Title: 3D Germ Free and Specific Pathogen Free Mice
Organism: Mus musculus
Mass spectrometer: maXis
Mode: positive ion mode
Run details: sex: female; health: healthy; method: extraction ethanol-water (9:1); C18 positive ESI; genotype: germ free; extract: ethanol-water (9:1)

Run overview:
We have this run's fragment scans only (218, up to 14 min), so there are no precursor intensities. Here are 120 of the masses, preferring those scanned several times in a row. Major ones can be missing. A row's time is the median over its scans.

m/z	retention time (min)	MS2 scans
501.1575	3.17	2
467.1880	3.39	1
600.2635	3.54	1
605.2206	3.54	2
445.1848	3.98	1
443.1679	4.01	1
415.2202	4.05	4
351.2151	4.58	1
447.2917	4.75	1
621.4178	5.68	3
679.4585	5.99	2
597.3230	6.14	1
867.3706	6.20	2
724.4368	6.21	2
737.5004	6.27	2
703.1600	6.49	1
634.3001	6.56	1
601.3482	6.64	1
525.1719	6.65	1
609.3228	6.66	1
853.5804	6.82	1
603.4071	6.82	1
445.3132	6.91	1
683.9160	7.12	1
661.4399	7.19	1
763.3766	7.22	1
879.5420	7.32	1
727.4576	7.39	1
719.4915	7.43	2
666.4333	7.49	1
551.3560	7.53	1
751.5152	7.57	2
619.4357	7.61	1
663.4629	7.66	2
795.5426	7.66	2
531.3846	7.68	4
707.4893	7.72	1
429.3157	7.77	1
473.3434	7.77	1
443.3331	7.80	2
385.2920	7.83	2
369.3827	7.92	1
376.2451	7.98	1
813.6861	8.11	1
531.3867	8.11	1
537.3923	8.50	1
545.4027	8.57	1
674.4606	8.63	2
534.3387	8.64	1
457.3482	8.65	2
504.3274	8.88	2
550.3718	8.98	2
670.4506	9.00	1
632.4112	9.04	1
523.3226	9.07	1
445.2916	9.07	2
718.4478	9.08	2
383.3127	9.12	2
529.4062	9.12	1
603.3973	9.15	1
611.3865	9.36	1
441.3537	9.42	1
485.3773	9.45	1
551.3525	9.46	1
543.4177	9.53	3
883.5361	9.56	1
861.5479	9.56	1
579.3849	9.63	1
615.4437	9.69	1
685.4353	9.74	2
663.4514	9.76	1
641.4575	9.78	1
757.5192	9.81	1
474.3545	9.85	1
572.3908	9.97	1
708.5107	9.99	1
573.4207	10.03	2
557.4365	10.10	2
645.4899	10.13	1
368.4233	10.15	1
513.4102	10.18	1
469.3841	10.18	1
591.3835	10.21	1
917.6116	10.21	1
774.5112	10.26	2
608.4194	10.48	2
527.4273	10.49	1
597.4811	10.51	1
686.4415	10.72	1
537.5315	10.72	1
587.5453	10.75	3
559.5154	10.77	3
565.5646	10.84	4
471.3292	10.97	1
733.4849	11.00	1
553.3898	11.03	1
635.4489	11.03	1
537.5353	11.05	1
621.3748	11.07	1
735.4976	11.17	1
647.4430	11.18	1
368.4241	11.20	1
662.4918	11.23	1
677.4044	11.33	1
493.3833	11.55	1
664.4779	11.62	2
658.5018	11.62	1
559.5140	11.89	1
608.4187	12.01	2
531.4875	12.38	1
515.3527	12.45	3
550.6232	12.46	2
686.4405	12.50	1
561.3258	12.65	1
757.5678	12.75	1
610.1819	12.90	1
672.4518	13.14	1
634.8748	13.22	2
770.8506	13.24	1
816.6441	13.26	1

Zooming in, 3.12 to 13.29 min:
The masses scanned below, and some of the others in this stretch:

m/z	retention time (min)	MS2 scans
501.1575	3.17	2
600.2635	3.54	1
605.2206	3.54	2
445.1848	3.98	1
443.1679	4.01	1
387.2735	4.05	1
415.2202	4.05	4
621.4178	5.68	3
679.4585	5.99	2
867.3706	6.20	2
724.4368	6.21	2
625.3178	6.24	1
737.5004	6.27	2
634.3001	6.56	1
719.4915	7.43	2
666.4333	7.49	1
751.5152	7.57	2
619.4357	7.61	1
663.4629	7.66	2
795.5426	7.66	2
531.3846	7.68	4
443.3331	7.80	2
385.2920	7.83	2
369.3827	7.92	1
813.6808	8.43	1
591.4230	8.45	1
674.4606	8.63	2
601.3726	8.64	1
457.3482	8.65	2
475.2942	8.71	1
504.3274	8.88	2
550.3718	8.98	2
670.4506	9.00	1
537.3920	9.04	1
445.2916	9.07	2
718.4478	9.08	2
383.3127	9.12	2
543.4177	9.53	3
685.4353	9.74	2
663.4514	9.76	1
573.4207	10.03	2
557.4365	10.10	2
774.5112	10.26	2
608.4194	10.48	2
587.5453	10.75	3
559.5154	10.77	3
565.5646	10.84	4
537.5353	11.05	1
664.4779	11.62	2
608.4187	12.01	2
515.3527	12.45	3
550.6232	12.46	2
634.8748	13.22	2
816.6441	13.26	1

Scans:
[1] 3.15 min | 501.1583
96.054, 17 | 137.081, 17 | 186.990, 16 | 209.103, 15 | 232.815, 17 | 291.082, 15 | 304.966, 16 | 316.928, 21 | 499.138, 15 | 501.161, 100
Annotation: Best ion formula, uncertain: C20H30NaO13+. Another ion of the same compound would help confirm this.

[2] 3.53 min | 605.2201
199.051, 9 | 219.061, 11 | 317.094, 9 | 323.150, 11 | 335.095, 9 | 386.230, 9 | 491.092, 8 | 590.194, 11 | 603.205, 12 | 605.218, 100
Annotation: Best ion formula, uncertain: C28H38NaO13+. Another ion of the same compound would help confirm this.

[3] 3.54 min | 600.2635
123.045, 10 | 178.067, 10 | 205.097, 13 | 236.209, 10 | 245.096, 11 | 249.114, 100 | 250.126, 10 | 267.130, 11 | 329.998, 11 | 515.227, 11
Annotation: Likely Lyoniresinol 9'-glucoside, COc1cc(C2c3c(cc(OC)c(O)c3OC)CC(CO)C2COC2OC(CO)C(O)C(O)C2O)cc(OC)c1O or a close isomer (C28H38O13, [M+NH4]+). This scan alone may not settle the call.
Peaks: 249.114 = C14H17O4+; 245.096 = C18H13O+; 123.045 = C7H7O2+
Possible structures for C28H38O13 [M+NH4]+ (probability): 0.23 Lyoniresinol 9'-glucoside, COc1cc(C2c3c(cc(OC)c(O)c3OC)CC(CO)C2COC2OC(CO)C(O)C(O)C2O)cc(OC)c1O; 0.18 COc1cc(C2c3c(cc(OC)c(OC)c3O)CC(CO)C2COC2OC(CO)C(O)C(O)C2O)cc(OC)c1O; 0.10 COc1cc(C2c3c(cc(OC)c(OC)c3O)CC(COC3OC(CO)C(O)C(O)C3O)C2CO)cc(O)c1OC; 0.04 Lyoniresinol 9-glucoside, COc1cc(C2c3c(cc(OC)c(O)c3OC)CC(COC3OC(CO)C(O)C(O)C3O)C2CO)cc(OC)c1O; 0.03 COc1cc(C2c3cc(OC)c(O)c(OC)c3CC(CO)C2COC2OC(CO)C(O)C(O)C2O)cc(OC)c1O; 0.42 other

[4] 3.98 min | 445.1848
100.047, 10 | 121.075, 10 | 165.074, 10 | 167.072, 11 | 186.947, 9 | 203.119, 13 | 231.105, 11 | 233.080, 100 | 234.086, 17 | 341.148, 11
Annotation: Best ion formula, uncertain: C22H30NaO8+. This scan alone may not settle the call.
Peaks: 233.080 = C13H13O4+

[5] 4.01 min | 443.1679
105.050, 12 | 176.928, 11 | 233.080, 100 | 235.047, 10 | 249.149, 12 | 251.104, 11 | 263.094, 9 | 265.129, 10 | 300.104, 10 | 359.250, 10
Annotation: Best ion formula, uncertain: C22H28NaO8+.
Peaks: 265.129 = C11H21O7+; 251.104 = C15H16NaO2+; 249.149 = C15H21O3+; 233.080 = C13H13O4+

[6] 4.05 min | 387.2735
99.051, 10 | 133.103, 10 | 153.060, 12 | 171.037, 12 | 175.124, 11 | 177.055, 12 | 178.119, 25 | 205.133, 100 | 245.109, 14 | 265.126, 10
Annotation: Composition C20H36N4NaO2+; not identified further. This scan alone may not settle the call.
Peaks: 205.133 = C12H17N2O+; 178.119 = C9H17NNaO+; 175.124 = C11H15N2+

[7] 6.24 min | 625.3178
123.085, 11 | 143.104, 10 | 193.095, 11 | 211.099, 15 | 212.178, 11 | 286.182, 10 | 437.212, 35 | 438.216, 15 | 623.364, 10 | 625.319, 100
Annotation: Best ion formula, uncertain: C30H50NaO12+. Another ion of the same compound would help confirm this.

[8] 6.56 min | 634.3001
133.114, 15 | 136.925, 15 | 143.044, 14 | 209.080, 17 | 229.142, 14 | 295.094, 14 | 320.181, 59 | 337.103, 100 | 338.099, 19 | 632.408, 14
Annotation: Best ion formula, uncertain: C35H41N5NaO5+.
Peaks: 320.181 = C14H25N4NaO3+•

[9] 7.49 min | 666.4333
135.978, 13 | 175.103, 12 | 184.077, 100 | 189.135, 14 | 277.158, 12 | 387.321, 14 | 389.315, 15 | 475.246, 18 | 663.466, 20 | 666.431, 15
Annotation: Best ion formula, uncertain: C33H65NO10P+.
Peaks: 666.431 = C33H65NO10P+ precursor; 184.077 = C12H10NO+

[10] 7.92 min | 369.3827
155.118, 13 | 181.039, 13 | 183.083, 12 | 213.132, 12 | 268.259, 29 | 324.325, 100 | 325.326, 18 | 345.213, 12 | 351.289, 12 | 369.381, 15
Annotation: Best ion formula, uncertain: C23H49N2O+.

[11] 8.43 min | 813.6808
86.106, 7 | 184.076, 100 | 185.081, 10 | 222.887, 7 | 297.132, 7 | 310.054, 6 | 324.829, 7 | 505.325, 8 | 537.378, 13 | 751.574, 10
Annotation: Likely formula C47H93N2O6P ([M+H]+, ion C47H94N2O6P+). Class: Sphingolipids.
Peaks: 184.076 = C12H10NO+

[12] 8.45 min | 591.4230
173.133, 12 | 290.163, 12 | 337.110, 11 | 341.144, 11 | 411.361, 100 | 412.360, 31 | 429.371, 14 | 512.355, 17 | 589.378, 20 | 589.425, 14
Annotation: Best ion formula, uncertain: C35H59O7+. Some main peaks are unassigned, so the spectrum may be mixed.

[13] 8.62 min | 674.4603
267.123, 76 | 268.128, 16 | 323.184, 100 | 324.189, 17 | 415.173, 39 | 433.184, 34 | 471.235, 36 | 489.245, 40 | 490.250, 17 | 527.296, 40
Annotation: Composition C39H64NO8+; not identified further. This scan alone may not settle the call.

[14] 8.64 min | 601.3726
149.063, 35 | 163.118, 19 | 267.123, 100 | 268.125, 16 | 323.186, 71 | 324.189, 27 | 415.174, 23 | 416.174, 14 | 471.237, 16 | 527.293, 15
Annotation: Likely formula C35H52O8 ([M+H]+, ion C35H53O8+).
Peaks: 471.237 = C27H35O7+; 415.174 = C23H27O7+; 323.186 = C18H27O5+; 267.123 = C14H19O5+
Possible structures for C35H52O8 [M+H]+ (probability): 0.12 CC(C)(C)c1cc(CCC(=O)OCC(CO)(CO)COC(=O)CCc2cc(C(C)(C)C)c(O)c(C(C)(C)C)c2)ccc1O (in silico); 0.88 other

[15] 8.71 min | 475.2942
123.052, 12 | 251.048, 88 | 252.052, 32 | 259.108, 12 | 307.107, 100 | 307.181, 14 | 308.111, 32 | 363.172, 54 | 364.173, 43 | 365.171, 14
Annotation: Composition C28H44O4P+; not identified further. This scan alone may not settle the call.

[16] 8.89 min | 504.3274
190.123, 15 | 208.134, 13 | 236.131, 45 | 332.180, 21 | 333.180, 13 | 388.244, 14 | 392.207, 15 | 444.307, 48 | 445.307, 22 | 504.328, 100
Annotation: Best ion formula, uncertain: C27H47NNaO6+. This scan alone may not settle the call.

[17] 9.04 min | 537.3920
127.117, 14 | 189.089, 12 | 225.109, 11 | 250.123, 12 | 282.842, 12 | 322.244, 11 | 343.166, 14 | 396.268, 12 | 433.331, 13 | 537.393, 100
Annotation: Best ion formula, uncertain: C35H53O4+. This scan alone may not settle the call. Some main peaks are unassigned, so the spectrum may be mixed.

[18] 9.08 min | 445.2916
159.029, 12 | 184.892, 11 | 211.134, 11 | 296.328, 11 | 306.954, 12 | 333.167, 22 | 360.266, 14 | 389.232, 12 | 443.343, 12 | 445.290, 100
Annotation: Best ion formula, uncertain: C25H42NaO5+. Another ion of the same compound would help confirm this.

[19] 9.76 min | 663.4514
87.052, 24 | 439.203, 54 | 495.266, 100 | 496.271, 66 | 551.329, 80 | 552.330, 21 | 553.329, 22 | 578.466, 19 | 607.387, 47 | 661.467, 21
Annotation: Likely Tris(2,4-di-tert-butylphenyl)phosphate, CC(C)(C)c1ccc(OP(=O)(Oc2ccc(C(C)(C)C)cc2C(C)(C)C)Oc2ccc(C(C)(C)C)cc2C(C)(C)C)c(C(C)(C)C)c1 or a close isomer (C42H63O4P, [M+H]+).

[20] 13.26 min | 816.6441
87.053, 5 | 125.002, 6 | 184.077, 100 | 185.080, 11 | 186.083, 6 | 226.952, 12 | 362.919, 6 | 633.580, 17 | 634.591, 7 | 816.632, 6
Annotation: [M+H]+ of PC 38:1, C46H90NO8P.
Peaks: 633.580 = C41H77O4+; 184.077 = C12H10NO+

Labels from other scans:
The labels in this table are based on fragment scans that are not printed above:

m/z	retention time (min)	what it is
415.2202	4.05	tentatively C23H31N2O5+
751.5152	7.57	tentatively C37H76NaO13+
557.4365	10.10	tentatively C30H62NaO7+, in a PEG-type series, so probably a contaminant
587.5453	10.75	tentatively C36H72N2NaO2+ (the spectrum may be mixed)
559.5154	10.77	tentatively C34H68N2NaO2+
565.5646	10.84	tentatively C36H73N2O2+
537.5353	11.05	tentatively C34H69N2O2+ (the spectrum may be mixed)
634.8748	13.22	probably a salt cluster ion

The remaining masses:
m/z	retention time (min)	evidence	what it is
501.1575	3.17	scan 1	tentatively C20H30NaO13+
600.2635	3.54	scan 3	likely Lyoniresinol 9'-glucoside or an isomer, C28H38O13 [M+NH4]+
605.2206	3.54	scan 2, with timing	probably [M+Na]+ of the molecule that gives 600.2635 (likely Lyoniresinol 9'-glucoside or an isomer)
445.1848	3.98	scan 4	tentatively C22H30NaO8+
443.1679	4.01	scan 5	tentatively C22H28NaO8+
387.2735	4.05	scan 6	probably C20H36N4NaO2+
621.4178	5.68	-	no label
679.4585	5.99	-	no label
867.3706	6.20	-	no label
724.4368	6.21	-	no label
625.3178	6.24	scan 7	tentatively C30H50NaO12+
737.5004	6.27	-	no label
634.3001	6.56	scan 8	tentatively C35H41N5NaO5+
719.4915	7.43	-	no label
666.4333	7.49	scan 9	tentatively C33H65NO10P+
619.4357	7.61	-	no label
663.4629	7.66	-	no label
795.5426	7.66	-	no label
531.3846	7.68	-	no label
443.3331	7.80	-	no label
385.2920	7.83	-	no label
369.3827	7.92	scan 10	tentatively C23H49N2O+
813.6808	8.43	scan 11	probably C47H93N2O6P [M+H]+
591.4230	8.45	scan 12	tentatively C35H59O7+ (the spectrum may be mixed)
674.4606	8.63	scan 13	probably C39H64NO8+
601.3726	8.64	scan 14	probably C35H52O8 [M+H]+
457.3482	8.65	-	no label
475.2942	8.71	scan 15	probably C28H44O4P+
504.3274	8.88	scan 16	tentatively C27H47NNaO6+
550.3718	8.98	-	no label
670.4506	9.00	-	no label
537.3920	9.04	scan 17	tentatively C35H53O4+ (the spectrum may be mixed)
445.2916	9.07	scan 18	tentatively C25H42NaO5+
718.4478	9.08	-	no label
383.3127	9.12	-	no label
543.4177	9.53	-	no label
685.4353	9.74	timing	probably [M+Na]+ of the molecule that gives 663.4514 (likely Tris(2,4-di-tert-butylphenyl)phosphate or an isomer), usually a lab contaminant
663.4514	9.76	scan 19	likely Tris(2,4-di-tert-butylphenyl)phosphate or an isomer, C42H63O4P [M+H]+, usually a lab contaminant
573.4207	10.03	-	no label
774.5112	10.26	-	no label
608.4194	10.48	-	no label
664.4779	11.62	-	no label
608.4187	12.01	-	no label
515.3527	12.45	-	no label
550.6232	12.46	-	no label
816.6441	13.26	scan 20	PC 38:1, C46H90NO8P [M+H]+

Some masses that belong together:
- At 3.54 min, 2 masses probably come from one molecule, likely Lyoniresinol 9'-glucoside or an isomer (C28H38O13): 600.2635 [M+NH4]+ and 605.2206 [M+Na]+.
- At 9.76 min, 2 masses probably come from one molecule, likely Tris(2,4-di-tert-butylphenyl)phosphate or an isomer (C42H63O4P), usually a lab contaminant: 663.4514 [M+H]+ and 685.4353 [M+Na]+.